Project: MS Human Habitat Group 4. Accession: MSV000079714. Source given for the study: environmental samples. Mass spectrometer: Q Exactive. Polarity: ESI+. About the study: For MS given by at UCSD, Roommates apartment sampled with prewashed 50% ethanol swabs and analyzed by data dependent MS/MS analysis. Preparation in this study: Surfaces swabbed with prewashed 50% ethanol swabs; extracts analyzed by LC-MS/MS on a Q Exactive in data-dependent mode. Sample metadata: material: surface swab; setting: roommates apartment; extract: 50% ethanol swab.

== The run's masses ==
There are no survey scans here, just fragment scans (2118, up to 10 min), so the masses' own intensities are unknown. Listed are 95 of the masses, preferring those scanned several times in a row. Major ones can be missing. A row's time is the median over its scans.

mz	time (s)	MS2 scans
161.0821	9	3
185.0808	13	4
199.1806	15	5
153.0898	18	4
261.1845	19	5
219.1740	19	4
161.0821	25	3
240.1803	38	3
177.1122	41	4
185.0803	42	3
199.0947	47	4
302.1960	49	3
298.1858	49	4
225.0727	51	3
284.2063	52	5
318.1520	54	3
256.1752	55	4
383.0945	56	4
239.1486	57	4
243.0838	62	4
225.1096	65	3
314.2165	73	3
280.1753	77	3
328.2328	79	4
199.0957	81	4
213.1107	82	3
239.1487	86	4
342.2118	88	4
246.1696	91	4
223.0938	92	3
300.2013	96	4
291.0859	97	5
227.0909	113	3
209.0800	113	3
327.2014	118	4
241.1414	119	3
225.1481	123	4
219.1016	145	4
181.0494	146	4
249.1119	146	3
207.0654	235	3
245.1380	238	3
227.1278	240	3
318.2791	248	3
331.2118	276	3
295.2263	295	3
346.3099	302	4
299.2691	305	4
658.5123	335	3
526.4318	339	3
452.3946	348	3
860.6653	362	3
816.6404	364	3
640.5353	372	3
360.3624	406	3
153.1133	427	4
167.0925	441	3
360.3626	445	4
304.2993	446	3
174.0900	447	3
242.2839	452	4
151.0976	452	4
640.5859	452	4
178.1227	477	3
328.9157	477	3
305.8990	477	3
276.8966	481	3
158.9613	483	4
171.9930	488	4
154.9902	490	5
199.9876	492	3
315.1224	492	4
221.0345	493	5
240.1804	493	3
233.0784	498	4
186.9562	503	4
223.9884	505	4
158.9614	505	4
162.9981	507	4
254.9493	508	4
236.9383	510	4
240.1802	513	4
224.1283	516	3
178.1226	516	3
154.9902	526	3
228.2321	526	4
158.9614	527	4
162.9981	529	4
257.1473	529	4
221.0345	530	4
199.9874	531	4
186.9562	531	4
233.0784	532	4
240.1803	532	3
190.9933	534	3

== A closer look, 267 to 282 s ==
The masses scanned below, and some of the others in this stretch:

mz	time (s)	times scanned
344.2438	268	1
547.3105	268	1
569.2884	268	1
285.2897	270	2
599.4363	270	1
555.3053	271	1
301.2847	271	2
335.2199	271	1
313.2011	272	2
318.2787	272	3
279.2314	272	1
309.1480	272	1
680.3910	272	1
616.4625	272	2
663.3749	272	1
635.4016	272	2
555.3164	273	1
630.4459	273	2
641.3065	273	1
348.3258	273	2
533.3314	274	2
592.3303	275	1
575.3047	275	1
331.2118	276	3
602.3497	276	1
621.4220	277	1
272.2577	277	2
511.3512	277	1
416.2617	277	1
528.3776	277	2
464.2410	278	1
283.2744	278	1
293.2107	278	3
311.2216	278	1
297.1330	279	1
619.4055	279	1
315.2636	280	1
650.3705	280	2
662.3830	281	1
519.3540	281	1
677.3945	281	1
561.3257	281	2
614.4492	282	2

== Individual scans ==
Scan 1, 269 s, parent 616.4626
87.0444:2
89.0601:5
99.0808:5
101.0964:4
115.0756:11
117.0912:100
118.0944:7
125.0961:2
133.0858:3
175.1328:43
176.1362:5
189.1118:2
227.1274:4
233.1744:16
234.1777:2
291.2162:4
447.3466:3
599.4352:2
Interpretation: PPG (10), CC(O)COC(C)COC(C)COC(C)COC(C)COC(C)COC(C)COC(C)COC(C)COC(C)CO or a close isomer (C30H62O11, [M+NH4]+). Estimated probability 0.93. Likely class: Organooxygen compounds.
Peak formulas, by exact mass: 89.0601 = C4H9O2+; 99.0808 = C6H11O+; 115.0756 = C6H11O2+; 117.0912 = C6H13O2+; 175.1328 = C9H19O3+; 233.1744 = C12H25O4+
Chance of each structure for C30H62O11 [M+NH4]+: PPG (10), CC(O)COC(C)COC(C)COC(C)COC(C)COC(C)COC(C)COC(C)COC(C)COC(C)CO (47%); CC(O)COC(C)COC(C)COC(C)COC(C)COCC(C)OCC(C)OCC(C)OCC(C)OCC(C)O (10%); none of these (43%)

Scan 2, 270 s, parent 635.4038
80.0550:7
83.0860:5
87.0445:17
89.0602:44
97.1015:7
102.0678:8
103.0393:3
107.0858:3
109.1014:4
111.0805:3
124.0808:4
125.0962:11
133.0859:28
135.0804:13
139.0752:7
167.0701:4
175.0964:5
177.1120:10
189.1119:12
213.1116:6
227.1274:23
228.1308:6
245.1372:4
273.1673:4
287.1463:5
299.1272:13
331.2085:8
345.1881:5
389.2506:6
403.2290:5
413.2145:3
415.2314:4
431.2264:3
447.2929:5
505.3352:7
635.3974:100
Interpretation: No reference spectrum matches. No formula scored well. Small ions: 125.0962 C8H13O+, 111.0805 C7H11O+, 109.1014 C8H13+, 107.0858 C8H11+, 103.0393 C4H7O3+, 97.1015 C7H13+, 89.0602 C4H9O2+, 87.0445 C4H7O2+, 83.0860 C6H11+.

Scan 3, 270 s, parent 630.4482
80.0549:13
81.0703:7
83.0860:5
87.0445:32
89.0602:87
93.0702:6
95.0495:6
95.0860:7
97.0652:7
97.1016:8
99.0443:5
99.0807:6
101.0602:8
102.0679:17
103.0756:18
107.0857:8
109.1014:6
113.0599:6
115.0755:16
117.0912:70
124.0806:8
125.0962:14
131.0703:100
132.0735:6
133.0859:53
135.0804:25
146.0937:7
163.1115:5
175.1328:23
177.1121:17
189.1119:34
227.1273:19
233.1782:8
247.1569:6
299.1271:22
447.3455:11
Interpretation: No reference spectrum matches. Candidate ion formulas, none certain: C34H65NO7P+ 0.52. Top candidate: [M+H]+ of C34H64NO7P. If C34H65NO7P+: fragments: 447.3455 C28H47O4+, 227.1273 C12H19O4+, 189.1119 C9H17O4+, 175.1328 C9H19O3+, 163.1115 C11H15O+, 135.0804 C9H11O+, 131.0703 C6H11O3+, 125.0962 C8H13O+, 117.0912 C6H13O2+, 115.0755 C6H11O2+, 113.0599 C6H9O2+, 109.1014 C8H13+, 107.0857 C8H11+, 103.0756 C5H11O2+, 101.0602 C5H9O2+, 99.0807 C6H11O+, 99.0443 C5H7O2+, 97.1016 C7H13+, 97.0652 C6H9O+, 95.0860 C7H11+, 95.0495 C6H7O+, 93.0702 C7H9+, 87.0445 C4H7O2+, 83.0860 C6H11+, 81.0703 C6H9+.

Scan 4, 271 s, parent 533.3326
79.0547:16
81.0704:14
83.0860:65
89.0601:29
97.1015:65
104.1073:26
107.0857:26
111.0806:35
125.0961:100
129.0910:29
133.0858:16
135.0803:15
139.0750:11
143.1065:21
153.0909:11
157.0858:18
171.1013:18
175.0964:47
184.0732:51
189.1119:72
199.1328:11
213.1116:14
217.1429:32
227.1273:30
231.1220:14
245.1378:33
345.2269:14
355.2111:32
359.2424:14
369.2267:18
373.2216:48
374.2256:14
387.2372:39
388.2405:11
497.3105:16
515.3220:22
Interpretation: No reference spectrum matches. Candidate ion formulas, none certain: C28H45N4O6+ 0.13. Precursor loses H2O to 515.3220. Small ions: 111.0806 C7H11O+, 107.0857 C8H11+, 104.1073 C5H14NO+, 97.1015 C7H13+, 89.0601 C4H9O2+, 83.0860 C6H11+, 81.0704 C6H9+, 79.0547 C6H7+.

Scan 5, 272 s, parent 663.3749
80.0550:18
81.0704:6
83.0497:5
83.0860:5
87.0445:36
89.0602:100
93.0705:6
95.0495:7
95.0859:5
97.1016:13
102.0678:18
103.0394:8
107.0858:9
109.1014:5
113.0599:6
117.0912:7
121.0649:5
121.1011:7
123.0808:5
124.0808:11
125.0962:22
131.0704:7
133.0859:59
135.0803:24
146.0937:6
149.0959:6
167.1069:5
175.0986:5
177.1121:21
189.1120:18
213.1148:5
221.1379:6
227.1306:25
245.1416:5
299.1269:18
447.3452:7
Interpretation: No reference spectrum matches. No formula scored well. Small ions: 131.0704 C6H11O3+, 125.0962 C8H13O+, 123.0808 C8H11O+, 121.1011 C9H13+, 121.0649 C8H9O+, 117.0912 C6H13O2+, 113.0599 C6H9O2+, 107.0858 C8H11+, 103.0394 C4H7O3+, 97.1016 C7H13+, 95.0859 C7H11+, 95.0495 C6H7O+, 93.0705 C7H9+, 89.0602 C4H9O2+, 87.0445 C4H7O2+, 83.0860 C6H11+, 83.0497 C5H7O+, 81.0704 C6H9+.

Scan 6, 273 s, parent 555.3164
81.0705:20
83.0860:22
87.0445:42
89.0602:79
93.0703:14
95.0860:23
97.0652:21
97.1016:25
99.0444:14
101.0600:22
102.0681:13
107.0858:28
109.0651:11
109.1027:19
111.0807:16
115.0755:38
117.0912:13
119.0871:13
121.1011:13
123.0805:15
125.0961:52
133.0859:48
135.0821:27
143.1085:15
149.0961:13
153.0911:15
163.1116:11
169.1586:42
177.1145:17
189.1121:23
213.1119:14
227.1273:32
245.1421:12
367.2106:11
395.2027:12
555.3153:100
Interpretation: Tentative composition C27H48NaO10+. This ion alone may not settle the call. Estimated probability 0.61.
Peak formulas, by exact mass: 81.0705 = C6H9+; 83.0860 = C6H11+; 87.0445 = C4H7O2+; 89.0602 = C4H9O2+; 93.0703 = C7H9+; 95.0860 = C7H11+; 97.0652 = C6H9O+; 97.1016 = C7H13+; 99.0444 = C5H7O2+; 101.0600 = C5H9O2+; 107.0858 = C8H11+; 109.0651 = C7H9O+; 111.0807 = C7H11O+; 115.0755 = C6H11O2+; 117.0912 = C6H13O2+; 121.1011 = C9H13+; 123.0805 = C8H11O+; 125.0961 = C8H13O+; 149.0961 = C10H13O+; 153.0911 = C9H13O2+; 163.1116 = C11H15O+; 169.1586 = C11H21O+; 189.1121 = C9H17O4+; 213.1119 = C11H17O4+; 227.1273 = C12H19O4+; 395.2027 = C19H32NaO7+; 555.3153 = C27H48NaO10+ (precursor)

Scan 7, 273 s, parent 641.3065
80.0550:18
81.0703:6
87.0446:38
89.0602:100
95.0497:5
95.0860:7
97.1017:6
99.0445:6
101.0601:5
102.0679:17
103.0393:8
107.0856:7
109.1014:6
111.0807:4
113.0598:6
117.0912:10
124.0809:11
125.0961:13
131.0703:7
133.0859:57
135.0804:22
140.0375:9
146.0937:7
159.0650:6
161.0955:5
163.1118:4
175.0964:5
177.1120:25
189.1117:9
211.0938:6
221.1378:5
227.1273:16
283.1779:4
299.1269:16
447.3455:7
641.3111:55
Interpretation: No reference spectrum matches. Candidate ion formulas, none certain: C34H45N2O10+ 0.16. Small ions: 117.0912 C6H13O2+, 113.0598 C6H9O2+, 109.1014 C8H13+, 107.0856 C8H11+, 103.0393 C4H7O3+, 101.0601 C5H9O2+, 99.0445 C5H7O2+, 97.1017 C7H13+, 95.0860 C7H11+, 89.0602 C4H9O2+, 87.0446 C4H7O2+, 81.0703 C6H9+.

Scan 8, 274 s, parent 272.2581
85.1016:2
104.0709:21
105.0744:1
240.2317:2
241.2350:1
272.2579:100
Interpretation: [M+H]+ of C16H33NO2; probably 2-(Dodecyldimethylammonio)acetate, CCCCCCCCCCCC[N+](C)(C)CC(=O)[O-] or a near isomer. Estimated probability 0.79. Likely class: Carboxylic acids and derivatives.
Peak formulas, by exact mass: 85.1016 = C6H13+; 104.0709 = C4H10NO2+; 240.2317 = C15H30NO+; 272.2579 = C16H34NO2+ (precursor)

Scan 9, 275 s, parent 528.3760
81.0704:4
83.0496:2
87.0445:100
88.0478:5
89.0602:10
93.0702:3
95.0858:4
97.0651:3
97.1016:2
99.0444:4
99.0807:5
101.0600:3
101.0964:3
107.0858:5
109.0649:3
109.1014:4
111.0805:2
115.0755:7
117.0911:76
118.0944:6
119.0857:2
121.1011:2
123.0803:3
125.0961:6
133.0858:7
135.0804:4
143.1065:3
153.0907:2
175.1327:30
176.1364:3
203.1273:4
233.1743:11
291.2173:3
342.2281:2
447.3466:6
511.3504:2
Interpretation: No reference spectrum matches. Candidate ion formulas, none certain: C25H54NO10+ 0.08. Small ions: 117.0911 C6H13O2+, 115.0755 C6H11O2+, 107.0858 C8H11+, 89.0602 C4H9O2+, 87.0445 C4H7O2+.

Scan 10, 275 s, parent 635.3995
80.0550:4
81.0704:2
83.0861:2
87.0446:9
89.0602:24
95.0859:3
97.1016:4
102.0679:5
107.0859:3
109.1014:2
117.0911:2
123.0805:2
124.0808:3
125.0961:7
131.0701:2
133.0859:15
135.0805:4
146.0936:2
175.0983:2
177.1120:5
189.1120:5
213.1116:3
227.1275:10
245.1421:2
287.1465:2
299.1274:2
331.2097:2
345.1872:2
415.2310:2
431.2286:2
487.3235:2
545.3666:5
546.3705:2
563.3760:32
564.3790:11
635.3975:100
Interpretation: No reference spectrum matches. No formula scored well. Small ions: 117.0911 C6H13O2+, 109.1014 C8H13+, 107.0859 C8H11+, 97.1016 C7H13+, 95.0859 C7H11+, 89.0602 C4H9O2+, 87.0446 C4H7O2+, 83.0861 C6H11+, 81.0704 C6H9+.

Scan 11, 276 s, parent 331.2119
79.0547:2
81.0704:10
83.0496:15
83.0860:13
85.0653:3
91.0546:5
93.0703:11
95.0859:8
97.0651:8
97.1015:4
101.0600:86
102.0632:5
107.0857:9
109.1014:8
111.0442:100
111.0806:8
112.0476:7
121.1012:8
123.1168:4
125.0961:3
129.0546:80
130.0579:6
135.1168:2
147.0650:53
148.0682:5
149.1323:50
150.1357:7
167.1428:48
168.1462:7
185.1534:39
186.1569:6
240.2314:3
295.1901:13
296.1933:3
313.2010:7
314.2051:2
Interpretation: Ion C17H31O6+, likely [M+H]+ of C17H30O6; structure open. Estimated probability 0.97.
Peak formulas, by exact mass: 81.0704 = C6H9+; 83.0496 = C5H7O+; 83.0860 = C6H11+; 91.0546 = C7H7+; 93.0703 = C7H9+; 95.0859 = C7H11+; 97.0651 = C6H9O+; 101.0600 = C5H9O2+; 107.0857 = C8H11+; 109.1014 = C8H13+; 111.0442 = C6H7O2+; 111.0806 = C7H11O+; 121.1012 = C9H13+; 129.0546 = C6H9O3+; 147.0650 = C6H11O4+; 149.1323 = C11H17+; 167.1428 = C11H19O+; 185.1534 = C11H21O2+; 295.1901 = C17H27O4+; 313.2010 = C17H29O5+
Chance of each structure for C17H30O6 [M+H]+: O=C(O)CCCCCCCCCCOC(=O)CCCCC(=O)O (in silico) (8%); CCCCCCCCC(CC(=O)O)OC(=O)CCCCC(=O)O (in silico) (3%); none of these (89%)

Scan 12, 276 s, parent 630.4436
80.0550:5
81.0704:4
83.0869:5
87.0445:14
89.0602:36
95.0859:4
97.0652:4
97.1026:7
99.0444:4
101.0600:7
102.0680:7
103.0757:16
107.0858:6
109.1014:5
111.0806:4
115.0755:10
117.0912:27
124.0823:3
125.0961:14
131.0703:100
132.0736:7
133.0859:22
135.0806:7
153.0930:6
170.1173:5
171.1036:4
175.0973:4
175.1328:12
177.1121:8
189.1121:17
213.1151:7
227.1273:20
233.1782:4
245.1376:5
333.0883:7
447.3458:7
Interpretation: Tentatively CCCCCCCC(=O)OCCOCCOCCOCCOCCOCCOCCOCCOCCOCCOCC (C30H60O12, [M+NH4]+). A better scan would help confirm this. Estimated probability 0.57.
Peak formulas, by exact mass: 81.0704 = C6H9+; 87.0445 = C4H7O2+; 89.0602 = C4H9O2+; 95.0859 = C7H11+; 101.0600 = C5H9O2+; 103.0757 = C5H11O2+; 107.0858 = C8H11+; 109.1014 = C8H13+; 115.0755 = C6H11O2+; 117.0912 = C6H13O2+; 125.0961 = C8H13O+; 131.0703 = C6H11O3+; 135.0806 = C9H11O+; 170.1173 = C9H16NO2+; 175.0973 = C8H15O4+; 175.1328 = C9H19O3+; 177.1121 = C8H17O4+; 189.1121 = C9H17O4+; 227.1273 = C12H19O4+; 245.1376 = C12H21O5+
Chance of each structure for C30H60O12 [M+NH4]+: CCCCCCCC(=O)OCCOCCOCCOCCOCCOCCOCCOCCOCCOCCOCC (57%); none of these (43%)

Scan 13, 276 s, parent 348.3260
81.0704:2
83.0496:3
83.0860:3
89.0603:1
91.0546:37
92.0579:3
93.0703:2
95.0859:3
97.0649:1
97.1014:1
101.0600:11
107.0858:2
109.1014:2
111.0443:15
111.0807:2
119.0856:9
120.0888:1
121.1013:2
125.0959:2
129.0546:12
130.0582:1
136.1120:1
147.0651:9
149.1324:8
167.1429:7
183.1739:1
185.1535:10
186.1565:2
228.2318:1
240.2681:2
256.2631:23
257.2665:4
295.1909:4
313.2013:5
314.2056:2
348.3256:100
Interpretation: Ion C23H42NO+, likely [M]+ of C23H42NO; structure open. Estimated probability 0.85. Likely class: Benzene and substituted derivatives.
Peak formulas, by exact mass: 81.0704 = C6H9+; 83.0496 = C5H7O+; 83.0860 = C6H11+; 91.0546 = C7H7+; 93.0703 = C7H9+; 95.0859 = C7H11+; 107.0858 = C8H11+; 109.1014 = C8H13+; 111.0807 = C7H11O+; 119.0856 = C9H11+; 121.1013 = C9H13+; 125.0959 = C8H13O+; 149.1324 = C11H17+; 167.1429 = C11H19O+; 240.2681 = C16H34N+; 256.2631 = C16H34NO+; 348.3256 = C23H42NO+ (precursor)

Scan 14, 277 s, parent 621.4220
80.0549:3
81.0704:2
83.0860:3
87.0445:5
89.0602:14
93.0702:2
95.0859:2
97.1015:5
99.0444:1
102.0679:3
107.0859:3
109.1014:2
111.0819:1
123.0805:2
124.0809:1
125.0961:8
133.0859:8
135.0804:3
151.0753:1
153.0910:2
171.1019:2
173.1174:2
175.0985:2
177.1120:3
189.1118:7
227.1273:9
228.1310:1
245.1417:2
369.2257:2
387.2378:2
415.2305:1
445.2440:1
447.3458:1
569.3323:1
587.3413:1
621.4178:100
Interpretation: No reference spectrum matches. Candidate ion formulas, none certain: C32H61O11+ 0.31; C33H57N4O7+ 0.14. Small ions: 171.1019 C9H15O3+, 109.1014 C8H13+, 107.0859 C8H11+, 99.0444 C5H7O2+, 97.1015 C7H13+, 95.0859 C7H11+, 93.0702 C7H9+, 89.0602 C4H9O2+, 87.0445 C4H7O2+, 83.0860 C6H11+, 81.0704 C6H9+.

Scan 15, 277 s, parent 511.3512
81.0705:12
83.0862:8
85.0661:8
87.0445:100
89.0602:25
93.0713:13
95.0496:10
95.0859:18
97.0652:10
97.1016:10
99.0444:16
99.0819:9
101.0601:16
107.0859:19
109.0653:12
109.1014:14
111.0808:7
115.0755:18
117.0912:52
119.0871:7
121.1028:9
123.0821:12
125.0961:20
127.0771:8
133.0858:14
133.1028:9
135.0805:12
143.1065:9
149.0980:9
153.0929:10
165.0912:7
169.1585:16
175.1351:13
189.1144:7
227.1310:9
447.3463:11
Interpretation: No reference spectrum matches. No formula scored well. Small ions: 117.0912 C6H13O2+, 115.0755 C6H11O2+, 111.0808 C7H11O+, 109.1014 C8H13+, 109.0653 C7H9O+, 107.0859 C8H11+, 101.0601 C5H9O2+, 99.0444 C5H7O2+, 97.1016 C7H13+, 97.0652 C6H9O+, 95.0859 C7H11+, 95.0496 C6H7O+, 89.0602 C4H9O2+, 87.0445 C4H7O2+, 83.0862 C6H11+, 81.0705 C6H9+.

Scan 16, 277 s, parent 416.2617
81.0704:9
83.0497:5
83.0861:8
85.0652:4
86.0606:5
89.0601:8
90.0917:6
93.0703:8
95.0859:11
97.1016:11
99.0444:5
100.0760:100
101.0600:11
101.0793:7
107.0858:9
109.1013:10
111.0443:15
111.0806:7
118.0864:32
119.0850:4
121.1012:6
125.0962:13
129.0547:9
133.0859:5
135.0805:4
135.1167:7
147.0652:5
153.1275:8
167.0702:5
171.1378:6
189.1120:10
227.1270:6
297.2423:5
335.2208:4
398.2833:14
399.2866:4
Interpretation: Tentative composition C21H38NO7+. A better scan would help confirm this. Estimated probability 0.76.
Peak formulas, by exact mass: 81.0704 = C6H9+; 83.0497 = C5H7O+; 83.0861 = C6H11+; 85.0652 = C5H9O+; 86.0606 = C4H8NO+; 89.0601 = C4H9O2+; 90.0917 = C4H12NO+; 93.0703 = C7H9+; 95.0859 = C7H11+; 97.1016 = C7H13+; 99.0444 = C5H7O2+; 100.0760 = C5H10NO+; 101.0600 = C5H9O2+; 107.0858 = C8H11+; 109.1013 = C8H13+; 111.0443 = C6H7O2+; 111.0806 = C7H11O+; 118.0864 = C5H12NO2+; 119.0850 = C9H11+; 121.1012 = C9H13+; 125.0962 = C8H13O+; 129.0547 = C6H9O3+; 135.0805 = C9H11O+; 135.1167 = C10H15+; 147.0652 = C6H11O4+; 153.1275 = C10H17O+; 167.0702 = C9H11O3+; 171.1378 = C10H19O2+; 189.1120 = C9H17O4+; 227.1270 = C12H19O4+; 297.2423 = C18H33O3+; 335.2208 = C20H31O4+

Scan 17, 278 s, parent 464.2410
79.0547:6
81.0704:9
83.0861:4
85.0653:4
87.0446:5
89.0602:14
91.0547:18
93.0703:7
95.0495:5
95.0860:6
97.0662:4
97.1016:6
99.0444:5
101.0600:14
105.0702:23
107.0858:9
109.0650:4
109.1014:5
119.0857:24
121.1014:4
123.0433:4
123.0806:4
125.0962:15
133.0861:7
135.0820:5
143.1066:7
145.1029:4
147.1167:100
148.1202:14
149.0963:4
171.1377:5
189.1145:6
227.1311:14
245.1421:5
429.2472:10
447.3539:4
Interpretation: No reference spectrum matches. Candidate ion formulas, none certain: C28H34NO5+ 0.12. Small ions: 147.1167 C11H15+, 125.0962 C8H13O+, 119.0857 C9H11+, 109.1014 C8H13+, 107.0858 C8H11+, 105.0702 C8H9+, 101.0600 C5H9O2+, 97.1016 C7H13+, 95.0860 C7H11+, 93.0703 C7H9+, 91.0547 C7H7+, 89.0602 C4H9O2+, 81.0704 C6H9+, 79.0547 C6H7+.

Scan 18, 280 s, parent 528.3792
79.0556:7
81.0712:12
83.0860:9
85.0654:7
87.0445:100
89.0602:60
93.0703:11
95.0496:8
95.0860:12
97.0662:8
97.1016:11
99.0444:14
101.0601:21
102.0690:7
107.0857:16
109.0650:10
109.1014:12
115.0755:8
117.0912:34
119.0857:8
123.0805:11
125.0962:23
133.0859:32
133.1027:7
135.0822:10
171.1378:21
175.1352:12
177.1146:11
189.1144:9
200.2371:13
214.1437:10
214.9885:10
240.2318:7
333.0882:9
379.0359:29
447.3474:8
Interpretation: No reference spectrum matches. No formula scored well. Small ions: 125.0962 C8H13O+, 123.0805 C8H11O+, 119.0857 C9H11+, 117.0912 C6H13O2+, 115.0755 C6H11O2+, 109.1014 C8H13+, 109.0650 C7H9O+, 107.0857 C8H11+, 101.0601 C5H9O2+, 99.0444 C5H7O2+, 97.1016 C7H13+, 95.0860 C7H11+, 95.0496 C6H7O+, 93.0703 C7H9+, 89.0602 C4H9O2+, 87.0445 C4H7O2+, 85.0654 C5H9O+, 83.0860 C6H11+.

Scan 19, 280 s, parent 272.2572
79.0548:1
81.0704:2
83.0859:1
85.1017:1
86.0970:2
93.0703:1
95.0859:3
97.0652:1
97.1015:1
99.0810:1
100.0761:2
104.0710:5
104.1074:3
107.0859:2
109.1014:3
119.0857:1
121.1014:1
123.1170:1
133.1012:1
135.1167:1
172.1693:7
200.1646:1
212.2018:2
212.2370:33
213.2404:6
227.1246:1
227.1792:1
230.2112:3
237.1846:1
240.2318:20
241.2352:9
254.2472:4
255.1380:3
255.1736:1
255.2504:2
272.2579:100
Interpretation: Tentative composition C16H34NO2+. Estimated probability 0.87.
Peak formulas, by exact mass: 81.0704 = C6H9+; 86.0970 = C5H12N+; 95.0859 = C7H11+; 97.0652 = C6H9O+; 100.0761 = C5H10NO+; 104.0710 = C4H10NO2+; 104.1074 = C5H14NO+; 107.0859 = C8H11+; 109.1014 = C8H13+; 123.1170 = C9H15+; 172.1693 = C10H22NO+; 212.2018 = C13H26NO+; 212.2370 = C14H30N+; 230.2112 = C13H28NO2+; 240.2318 = C15H30NO+; 254.2472 = C16H32NO+; 272.2579 = C16H34NO2+ (precursor)

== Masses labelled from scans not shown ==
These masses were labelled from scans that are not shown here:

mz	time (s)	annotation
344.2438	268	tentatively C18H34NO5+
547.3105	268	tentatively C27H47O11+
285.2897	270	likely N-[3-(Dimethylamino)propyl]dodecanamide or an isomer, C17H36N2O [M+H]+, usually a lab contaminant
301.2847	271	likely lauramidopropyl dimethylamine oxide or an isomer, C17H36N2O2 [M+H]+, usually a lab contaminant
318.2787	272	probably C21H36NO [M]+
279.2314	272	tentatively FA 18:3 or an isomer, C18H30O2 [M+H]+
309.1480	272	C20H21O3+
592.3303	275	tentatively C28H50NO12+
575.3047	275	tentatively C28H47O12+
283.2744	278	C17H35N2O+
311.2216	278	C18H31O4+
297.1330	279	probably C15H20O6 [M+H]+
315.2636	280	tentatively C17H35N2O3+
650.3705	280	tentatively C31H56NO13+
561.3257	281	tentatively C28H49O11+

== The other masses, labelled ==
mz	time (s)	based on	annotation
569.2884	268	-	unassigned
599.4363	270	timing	probably [M+H]+ of the molecule that gives 616.4625 (PPG (10) or an isomer), usually a lab contaminant
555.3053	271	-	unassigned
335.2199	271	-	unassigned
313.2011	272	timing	probably [M+H-H2O]+ of the molecule that gives 331.2118 (C17H30O6)
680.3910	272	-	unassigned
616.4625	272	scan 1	PPG (10) or an isomer, C30H62O11 [M+NH4]+, usually a lab contaminant
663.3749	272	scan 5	unassigned
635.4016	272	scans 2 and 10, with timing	probably [M+Na]+ of the molecule that gives 630.4459 (C30H60O12), usually a lab contaminant
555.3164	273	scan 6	tentatively C27H48NaO10+
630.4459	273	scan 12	tentatively CCCCCCCC(=O)OCCOCCOCCOCCOCCOCCOCCOCCOCCOCCOCC, C30H60O12 [M+NH4]+, usually a lab contaminant
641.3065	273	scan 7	unassigned
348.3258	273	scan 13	probably C23H42NO [M]+
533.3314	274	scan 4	unassigned
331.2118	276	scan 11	probably C17H30O6 [M+H]+
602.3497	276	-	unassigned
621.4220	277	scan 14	unassigned
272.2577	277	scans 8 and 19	likely 2-(Dodecyldimethylammonio)acetate or an isomer, C16H33NO2 [M+H]+, usually a lab contaminant
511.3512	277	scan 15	unassigned
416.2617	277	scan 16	tentatively C21H38NO7+
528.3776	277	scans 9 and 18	unassigned
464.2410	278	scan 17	unassigned
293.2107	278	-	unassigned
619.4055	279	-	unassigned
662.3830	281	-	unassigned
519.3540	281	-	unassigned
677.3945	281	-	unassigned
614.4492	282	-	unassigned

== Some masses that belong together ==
- At 272 s, 2 masses probably come from one molecule, PPG (10) or an isomer (C30H62O11), usually a lab contaminant: 616.4625 [M+NH4]+ and 599.4363 [M+H]+.
- At 273 s, 2 masses probably come from one molecule, tentatively CCCCCCCC(=O)OCCOCCOCCOCCOCCOCCOCCOCCOCCOCCOCC (C30H60O12), usually a lab contaminant: 630.4459 [M+NH4]+ and 635.4016 [M+Na]+.
- At 276 s, 2 masses probably come from one molecule, C17H30O6: 331.2118 [M+H]+ and 313.2011 [M+H-H2O]+.